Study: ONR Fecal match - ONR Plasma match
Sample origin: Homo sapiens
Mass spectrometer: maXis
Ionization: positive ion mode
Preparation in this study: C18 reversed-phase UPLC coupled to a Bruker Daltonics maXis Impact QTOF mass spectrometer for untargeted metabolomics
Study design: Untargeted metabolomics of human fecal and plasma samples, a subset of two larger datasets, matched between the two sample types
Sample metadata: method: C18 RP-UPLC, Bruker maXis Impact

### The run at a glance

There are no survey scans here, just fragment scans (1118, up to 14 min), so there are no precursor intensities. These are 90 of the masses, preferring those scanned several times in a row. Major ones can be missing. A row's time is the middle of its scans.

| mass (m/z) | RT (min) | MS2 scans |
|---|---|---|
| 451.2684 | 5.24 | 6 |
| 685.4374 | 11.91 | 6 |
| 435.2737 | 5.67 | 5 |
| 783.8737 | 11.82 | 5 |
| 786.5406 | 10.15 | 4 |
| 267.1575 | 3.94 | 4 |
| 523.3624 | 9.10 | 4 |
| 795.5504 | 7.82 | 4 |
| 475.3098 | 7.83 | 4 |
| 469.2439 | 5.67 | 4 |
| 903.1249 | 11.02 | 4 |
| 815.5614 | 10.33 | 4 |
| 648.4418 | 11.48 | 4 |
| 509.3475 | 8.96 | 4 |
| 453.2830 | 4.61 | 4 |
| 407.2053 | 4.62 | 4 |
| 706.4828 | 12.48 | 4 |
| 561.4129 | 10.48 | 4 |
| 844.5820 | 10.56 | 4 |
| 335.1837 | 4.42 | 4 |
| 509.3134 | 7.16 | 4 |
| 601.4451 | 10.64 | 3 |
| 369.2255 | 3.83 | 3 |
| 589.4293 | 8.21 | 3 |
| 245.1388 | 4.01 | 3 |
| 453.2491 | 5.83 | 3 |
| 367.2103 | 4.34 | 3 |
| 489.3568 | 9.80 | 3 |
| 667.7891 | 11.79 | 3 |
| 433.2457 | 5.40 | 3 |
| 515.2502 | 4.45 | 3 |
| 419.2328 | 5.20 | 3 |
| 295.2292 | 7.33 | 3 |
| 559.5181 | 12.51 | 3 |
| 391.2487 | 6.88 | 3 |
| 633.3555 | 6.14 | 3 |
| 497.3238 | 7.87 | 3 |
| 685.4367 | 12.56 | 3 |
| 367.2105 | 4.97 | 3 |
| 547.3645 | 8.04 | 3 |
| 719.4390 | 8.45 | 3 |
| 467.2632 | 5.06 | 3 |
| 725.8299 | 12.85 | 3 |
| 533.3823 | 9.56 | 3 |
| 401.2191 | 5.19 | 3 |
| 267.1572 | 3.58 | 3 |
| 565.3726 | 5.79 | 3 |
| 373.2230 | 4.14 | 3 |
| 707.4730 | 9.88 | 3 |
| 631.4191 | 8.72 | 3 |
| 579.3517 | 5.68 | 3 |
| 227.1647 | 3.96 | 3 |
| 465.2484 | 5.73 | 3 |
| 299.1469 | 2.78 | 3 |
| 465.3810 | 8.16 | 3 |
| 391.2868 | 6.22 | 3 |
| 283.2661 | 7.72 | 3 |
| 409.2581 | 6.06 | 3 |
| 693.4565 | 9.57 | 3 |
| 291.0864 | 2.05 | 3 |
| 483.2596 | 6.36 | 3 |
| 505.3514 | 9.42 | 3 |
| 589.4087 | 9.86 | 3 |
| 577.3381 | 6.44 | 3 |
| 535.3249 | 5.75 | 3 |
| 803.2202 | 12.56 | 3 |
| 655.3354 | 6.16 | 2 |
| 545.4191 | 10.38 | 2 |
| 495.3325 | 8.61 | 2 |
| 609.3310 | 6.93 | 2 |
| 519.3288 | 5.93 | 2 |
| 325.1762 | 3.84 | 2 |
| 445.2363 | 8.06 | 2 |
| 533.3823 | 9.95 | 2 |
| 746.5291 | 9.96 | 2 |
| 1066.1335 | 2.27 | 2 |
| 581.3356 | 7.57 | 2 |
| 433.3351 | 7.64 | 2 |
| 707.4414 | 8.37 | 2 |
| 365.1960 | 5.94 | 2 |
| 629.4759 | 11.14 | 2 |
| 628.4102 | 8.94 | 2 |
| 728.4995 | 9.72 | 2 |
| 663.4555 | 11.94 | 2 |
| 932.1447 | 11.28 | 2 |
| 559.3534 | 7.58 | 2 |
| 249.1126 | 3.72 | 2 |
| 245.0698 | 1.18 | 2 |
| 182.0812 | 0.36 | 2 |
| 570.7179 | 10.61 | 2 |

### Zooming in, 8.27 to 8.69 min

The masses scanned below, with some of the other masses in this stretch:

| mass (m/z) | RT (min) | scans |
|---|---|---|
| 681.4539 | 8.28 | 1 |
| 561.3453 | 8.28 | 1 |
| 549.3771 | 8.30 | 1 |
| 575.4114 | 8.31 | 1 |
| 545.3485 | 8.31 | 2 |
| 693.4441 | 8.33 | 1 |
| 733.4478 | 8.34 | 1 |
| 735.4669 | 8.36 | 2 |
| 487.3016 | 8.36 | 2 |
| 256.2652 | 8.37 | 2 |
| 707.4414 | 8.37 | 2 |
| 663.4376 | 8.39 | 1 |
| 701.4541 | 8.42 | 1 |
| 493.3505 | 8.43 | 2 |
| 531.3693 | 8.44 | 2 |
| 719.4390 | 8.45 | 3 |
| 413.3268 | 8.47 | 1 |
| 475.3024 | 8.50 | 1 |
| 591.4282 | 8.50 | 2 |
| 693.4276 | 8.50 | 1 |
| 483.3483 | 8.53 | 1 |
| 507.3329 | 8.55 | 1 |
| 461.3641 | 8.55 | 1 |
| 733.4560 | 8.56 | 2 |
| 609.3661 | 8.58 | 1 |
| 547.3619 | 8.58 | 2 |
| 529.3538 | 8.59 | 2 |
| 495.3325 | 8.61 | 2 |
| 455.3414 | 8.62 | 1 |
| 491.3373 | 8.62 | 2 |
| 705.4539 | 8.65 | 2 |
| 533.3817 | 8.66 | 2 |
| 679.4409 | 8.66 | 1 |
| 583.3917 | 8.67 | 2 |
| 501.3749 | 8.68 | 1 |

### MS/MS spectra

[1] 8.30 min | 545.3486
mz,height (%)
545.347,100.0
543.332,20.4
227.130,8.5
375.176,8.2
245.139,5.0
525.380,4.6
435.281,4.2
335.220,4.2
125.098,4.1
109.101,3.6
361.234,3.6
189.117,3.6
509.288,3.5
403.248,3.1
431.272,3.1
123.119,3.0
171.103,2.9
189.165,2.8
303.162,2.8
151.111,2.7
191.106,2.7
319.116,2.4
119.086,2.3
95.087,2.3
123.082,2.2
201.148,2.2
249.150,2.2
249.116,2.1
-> Small ions: 123.082 C8H11O+, 95.087 C7H11+.

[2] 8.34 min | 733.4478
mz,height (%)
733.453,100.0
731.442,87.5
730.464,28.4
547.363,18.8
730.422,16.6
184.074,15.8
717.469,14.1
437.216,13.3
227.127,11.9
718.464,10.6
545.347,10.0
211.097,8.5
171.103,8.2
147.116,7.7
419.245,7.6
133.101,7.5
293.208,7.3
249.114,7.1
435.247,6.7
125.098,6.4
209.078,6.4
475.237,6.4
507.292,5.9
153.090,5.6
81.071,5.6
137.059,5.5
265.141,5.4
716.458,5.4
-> Small ions: 81.071 C6H9+.

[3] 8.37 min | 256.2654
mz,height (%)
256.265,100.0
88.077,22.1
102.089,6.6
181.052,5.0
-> [M+H]+ of C16H33NO; a weak lead is Palmitamide, CCCCCCCCCCCCCCCC(N)=O or something close to it. Estimated probability 0.52.
Peak formulas, by exact mass: 88.077: C4H10NO+ (loss of C12H24); 256.265: C16H34NO+ precursor
Chance of each structure for C16H33NO [M+H]+: Palmitamide, CCCCCCCCCCCCCCCC(N)=O: 34%; 4-Dodecylmorpholine, CCCCCCCCCCCCN1CCOCC1: 7%; other: 59%

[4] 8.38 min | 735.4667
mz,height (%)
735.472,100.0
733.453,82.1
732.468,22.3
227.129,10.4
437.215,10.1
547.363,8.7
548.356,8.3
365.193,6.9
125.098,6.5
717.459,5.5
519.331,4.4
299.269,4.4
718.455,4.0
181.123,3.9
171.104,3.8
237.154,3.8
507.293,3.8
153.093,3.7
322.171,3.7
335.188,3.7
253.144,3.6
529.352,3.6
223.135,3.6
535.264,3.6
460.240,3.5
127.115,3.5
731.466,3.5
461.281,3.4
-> Candidate ion formulas, none certain: C36H67N2O13+ 0.56. The first would be C36H66N2O13 as [M+H]+. If C36H67N2O13+: fragments: 717.459 C36H65N2O12+, 547.363 C27H51N2O9+, 529.352 C27H49N2O8+, 519.331 C25H47N2O9+, 507.293 C23H43N2O10+, 460.240 C18H38NO12+, 437.215 C18H33N2O10+, 335.188 C19H27O5+, 299.269 C17H35N2O2+, 253.144 C14H21O4+, 227.129 C12H19O4+, 223.135 C13H19O3+, 181.123 C11H17O2+, 171.104 C9H15O3+.

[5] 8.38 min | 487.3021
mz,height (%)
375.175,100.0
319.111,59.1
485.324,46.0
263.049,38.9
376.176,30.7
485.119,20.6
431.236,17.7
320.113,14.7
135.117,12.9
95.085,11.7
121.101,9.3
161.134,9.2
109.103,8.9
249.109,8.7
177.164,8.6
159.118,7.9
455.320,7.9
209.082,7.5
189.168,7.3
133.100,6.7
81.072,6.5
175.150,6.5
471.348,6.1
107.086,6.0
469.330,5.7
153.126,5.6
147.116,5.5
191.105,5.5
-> [M+H]+ of C29H43O4P; best candidate, uncertain: CC(C)(C)c1cc2c(c(C(C)(C)C)c1)OP(=O)(O)Oc1c(cc(C(C)(C)C)cc1C(C)(C)C)C2. This scan alone may not settle the call. Estimated probability 0.52.
Peak formulas, by exact mass: 95.085: C7H11+; 107.086: C8H11+; 109.103: C8H13+; 121.101: C9H13+; 133.100: C10H13+; 135.117: C10H15+; 159.118: C12H15+; 161.134: C12H17+; 175.150: C13H19+; 177.164: C13H21+; 319.111: C17H20O4P+ (loss of C12H24); 375.175: C21H28O4P+ (loss of C8H16); 431.236: C25H36O4P+ (loss of C4H8)
Chance of each structure for C29H43O4P [M+H]+: CC(C)(C)c1cc2c(c(C(C)(C)C)c1)OP(=O)(O)Oc1c(cc(C(C)(C)C)cc1C(C)(C)C)C2: 52%; other: 48%

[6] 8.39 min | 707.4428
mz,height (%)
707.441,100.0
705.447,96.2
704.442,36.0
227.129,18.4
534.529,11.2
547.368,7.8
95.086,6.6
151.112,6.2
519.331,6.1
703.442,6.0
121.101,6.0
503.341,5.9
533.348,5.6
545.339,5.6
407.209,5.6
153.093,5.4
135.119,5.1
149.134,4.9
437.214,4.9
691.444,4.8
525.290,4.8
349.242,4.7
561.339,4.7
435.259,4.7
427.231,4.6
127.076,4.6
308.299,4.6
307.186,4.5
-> Small ions: 149.134 C11H17+, 135.119 C10H15+, 95.086 C7H11+.

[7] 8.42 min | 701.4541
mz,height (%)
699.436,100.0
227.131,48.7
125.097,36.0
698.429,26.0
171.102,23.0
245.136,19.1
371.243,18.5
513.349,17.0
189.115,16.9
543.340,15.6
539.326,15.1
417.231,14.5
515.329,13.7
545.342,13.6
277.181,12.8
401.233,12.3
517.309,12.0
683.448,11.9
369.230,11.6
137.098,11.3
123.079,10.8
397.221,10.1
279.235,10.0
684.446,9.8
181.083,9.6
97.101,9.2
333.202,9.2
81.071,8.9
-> Small ions: 97.101 C7H13+, 81.071 C6H9+.

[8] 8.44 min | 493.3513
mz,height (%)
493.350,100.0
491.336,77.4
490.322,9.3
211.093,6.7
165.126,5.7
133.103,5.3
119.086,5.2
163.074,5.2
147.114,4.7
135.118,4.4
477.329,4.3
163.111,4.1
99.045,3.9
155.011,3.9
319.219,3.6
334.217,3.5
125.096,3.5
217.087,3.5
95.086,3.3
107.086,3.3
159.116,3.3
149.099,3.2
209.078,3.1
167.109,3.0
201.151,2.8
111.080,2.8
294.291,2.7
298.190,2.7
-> Small ions: 135.118 C10H15+, 133.103 C10H13+, 119.086 C9H11+.

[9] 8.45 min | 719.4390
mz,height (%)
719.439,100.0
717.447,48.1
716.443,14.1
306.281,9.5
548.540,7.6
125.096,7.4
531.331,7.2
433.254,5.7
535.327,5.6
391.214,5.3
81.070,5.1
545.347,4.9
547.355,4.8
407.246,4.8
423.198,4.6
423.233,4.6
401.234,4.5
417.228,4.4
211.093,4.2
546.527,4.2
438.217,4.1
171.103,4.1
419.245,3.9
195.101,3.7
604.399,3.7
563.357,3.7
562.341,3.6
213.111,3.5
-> Small ions: 81.070 C6H9+.

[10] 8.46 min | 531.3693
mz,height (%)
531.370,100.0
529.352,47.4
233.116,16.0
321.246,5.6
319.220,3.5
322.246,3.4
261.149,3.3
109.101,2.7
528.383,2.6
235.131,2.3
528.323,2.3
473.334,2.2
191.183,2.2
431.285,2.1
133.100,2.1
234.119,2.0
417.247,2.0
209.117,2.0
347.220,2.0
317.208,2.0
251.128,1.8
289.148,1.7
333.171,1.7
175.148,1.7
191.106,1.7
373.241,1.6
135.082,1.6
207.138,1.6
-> Ion formula probably C30H52NaO6+. This scan alone may not settle the call.

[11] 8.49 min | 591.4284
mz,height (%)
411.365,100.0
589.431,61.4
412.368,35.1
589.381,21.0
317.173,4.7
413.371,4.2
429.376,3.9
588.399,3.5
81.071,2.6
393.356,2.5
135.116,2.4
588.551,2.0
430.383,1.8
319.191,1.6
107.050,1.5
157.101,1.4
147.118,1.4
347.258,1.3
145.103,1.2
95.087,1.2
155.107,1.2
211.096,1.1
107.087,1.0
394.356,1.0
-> Ion C35H59O7+, likely [M+H]+ of C35H58O7; structure open.

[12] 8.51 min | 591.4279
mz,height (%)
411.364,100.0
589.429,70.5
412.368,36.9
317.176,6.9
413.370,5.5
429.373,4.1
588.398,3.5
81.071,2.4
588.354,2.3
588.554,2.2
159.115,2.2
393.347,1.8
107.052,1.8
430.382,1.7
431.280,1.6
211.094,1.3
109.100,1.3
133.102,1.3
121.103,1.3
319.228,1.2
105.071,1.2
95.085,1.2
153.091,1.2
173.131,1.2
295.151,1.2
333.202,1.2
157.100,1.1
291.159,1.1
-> Ion formula probably C35H59O7+.

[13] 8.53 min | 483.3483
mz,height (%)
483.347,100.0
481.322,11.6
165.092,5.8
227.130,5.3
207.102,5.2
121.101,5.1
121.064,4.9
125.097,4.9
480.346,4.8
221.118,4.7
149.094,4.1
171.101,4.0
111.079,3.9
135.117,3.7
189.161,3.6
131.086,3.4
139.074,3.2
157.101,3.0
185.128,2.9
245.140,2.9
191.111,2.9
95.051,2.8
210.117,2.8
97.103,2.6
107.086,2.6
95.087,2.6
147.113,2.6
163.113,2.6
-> Small ions: 163.113 C11H15O+, 135.117 C10H15+, 131.086 C10H11+, 95.087 C7H11+.

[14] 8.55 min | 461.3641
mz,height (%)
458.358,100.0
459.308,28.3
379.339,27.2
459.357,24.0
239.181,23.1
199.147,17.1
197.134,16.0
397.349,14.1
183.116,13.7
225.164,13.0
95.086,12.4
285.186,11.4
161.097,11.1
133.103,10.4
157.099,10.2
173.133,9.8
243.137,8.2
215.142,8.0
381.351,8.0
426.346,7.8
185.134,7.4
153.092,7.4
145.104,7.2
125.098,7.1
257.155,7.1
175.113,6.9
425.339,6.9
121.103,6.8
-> Ion formula probably C29H49O4+.

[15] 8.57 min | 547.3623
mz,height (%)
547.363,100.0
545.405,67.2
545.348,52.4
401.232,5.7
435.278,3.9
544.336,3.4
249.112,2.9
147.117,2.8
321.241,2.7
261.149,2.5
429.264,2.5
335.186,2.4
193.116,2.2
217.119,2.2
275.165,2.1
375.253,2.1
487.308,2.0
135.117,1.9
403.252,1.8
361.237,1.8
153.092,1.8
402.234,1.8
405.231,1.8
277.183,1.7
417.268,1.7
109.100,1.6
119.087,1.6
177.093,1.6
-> Ion formula probably C30H52NaO7+. Another ion of the same compound would help confirm this.

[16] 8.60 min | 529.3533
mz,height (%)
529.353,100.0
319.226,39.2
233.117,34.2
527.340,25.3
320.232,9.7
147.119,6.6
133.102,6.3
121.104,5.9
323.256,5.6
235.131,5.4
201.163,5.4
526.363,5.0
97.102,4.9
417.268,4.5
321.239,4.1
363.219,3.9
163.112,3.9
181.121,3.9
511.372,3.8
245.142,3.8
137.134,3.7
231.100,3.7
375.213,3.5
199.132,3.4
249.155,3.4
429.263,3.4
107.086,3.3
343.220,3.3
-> Ion formula probably C30H50NaO6+. This scan alone may not settle the call. Estimated probability 0.82.
Peak formulas, by exact mass: 97.102: C7H13+; 107.086: C8H11+; 133.102: C10H13+; 137.134: C10H17+; 147.119: C11H15+; 163.112: C11H15O+; 181.121: C9H18NaO2+; 199.132: C9H20NaO3+; 231.100: C12H16NaO3+; 235.131: C12H20NaO3+; 321.239: C18H34NaO3+; 323.256: C18H36NaO3+; 363.219: C21H31O5+ (loss of C9H19NaO); 375.213: C20H32NaO5+ (loss of C10H18O); 417.268: C25H37O5+; 429.263: C24H38NaO5+ (loss of C6H12O); 529.353: C30H50NaO6+ precursor

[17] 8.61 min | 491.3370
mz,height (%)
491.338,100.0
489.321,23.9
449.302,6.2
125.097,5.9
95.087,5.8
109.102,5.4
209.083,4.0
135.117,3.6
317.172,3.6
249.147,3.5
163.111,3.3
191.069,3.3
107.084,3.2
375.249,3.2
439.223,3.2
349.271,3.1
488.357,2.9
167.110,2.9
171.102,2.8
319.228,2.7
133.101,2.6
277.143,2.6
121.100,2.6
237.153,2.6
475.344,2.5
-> Small ions: 109.102 C8H13+, 95.087 C7H11+.

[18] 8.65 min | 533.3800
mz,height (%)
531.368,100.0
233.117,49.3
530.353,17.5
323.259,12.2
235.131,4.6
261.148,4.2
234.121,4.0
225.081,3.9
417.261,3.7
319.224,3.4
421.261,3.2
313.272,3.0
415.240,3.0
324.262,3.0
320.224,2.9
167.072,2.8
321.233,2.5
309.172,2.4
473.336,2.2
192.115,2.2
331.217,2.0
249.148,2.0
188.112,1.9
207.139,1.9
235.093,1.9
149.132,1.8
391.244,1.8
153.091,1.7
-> Ion formula probably C30H54NaO6+.

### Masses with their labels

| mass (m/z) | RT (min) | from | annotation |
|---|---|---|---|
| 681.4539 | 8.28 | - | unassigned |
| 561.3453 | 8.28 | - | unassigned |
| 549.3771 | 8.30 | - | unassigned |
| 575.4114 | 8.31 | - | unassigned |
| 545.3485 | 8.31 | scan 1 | unassigned |
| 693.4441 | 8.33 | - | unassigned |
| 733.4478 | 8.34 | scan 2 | unassigned |
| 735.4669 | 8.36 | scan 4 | unassigned |
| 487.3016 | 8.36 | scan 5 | tentatively CC(C)(C)c1cc2c(c(C(C)(C)C)c1)OP(=O)(O)Oc1c(cc(C(C)(C)C)cc1C(C)(C)C)C2, C29H43O4P [M+H]+, usually a lab contaminant |
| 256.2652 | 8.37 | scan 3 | tentatively Palmitamide or an isomer, C16H33NO [M+H]+, usually a lab contaminant |
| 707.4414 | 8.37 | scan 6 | unassigned |
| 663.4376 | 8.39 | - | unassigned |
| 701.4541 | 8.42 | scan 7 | unassigned |
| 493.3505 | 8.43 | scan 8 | unassigned |
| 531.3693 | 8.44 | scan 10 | tentatively C30H52NaO6+ |
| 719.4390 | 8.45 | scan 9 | unassigned |
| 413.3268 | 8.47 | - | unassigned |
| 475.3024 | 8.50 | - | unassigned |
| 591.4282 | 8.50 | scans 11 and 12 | probably C35H58O7 [M+H]+ |
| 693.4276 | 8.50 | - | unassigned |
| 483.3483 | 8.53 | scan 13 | unassigned |
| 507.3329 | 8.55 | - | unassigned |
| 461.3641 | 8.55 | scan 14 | tentatively C29H49O4+ |
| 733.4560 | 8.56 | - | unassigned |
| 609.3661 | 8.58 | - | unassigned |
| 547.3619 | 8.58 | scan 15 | tentatively C30H52NaO7+ |
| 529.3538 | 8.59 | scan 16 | tentatively C30H50NaO6+ |
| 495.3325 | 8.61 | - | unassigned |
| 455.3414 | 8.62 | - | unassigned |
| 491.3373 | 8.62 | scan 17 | unassigned |
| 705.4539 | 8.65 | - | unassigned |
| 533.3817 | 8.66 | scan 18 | tentatively C30H54NaO6+ |
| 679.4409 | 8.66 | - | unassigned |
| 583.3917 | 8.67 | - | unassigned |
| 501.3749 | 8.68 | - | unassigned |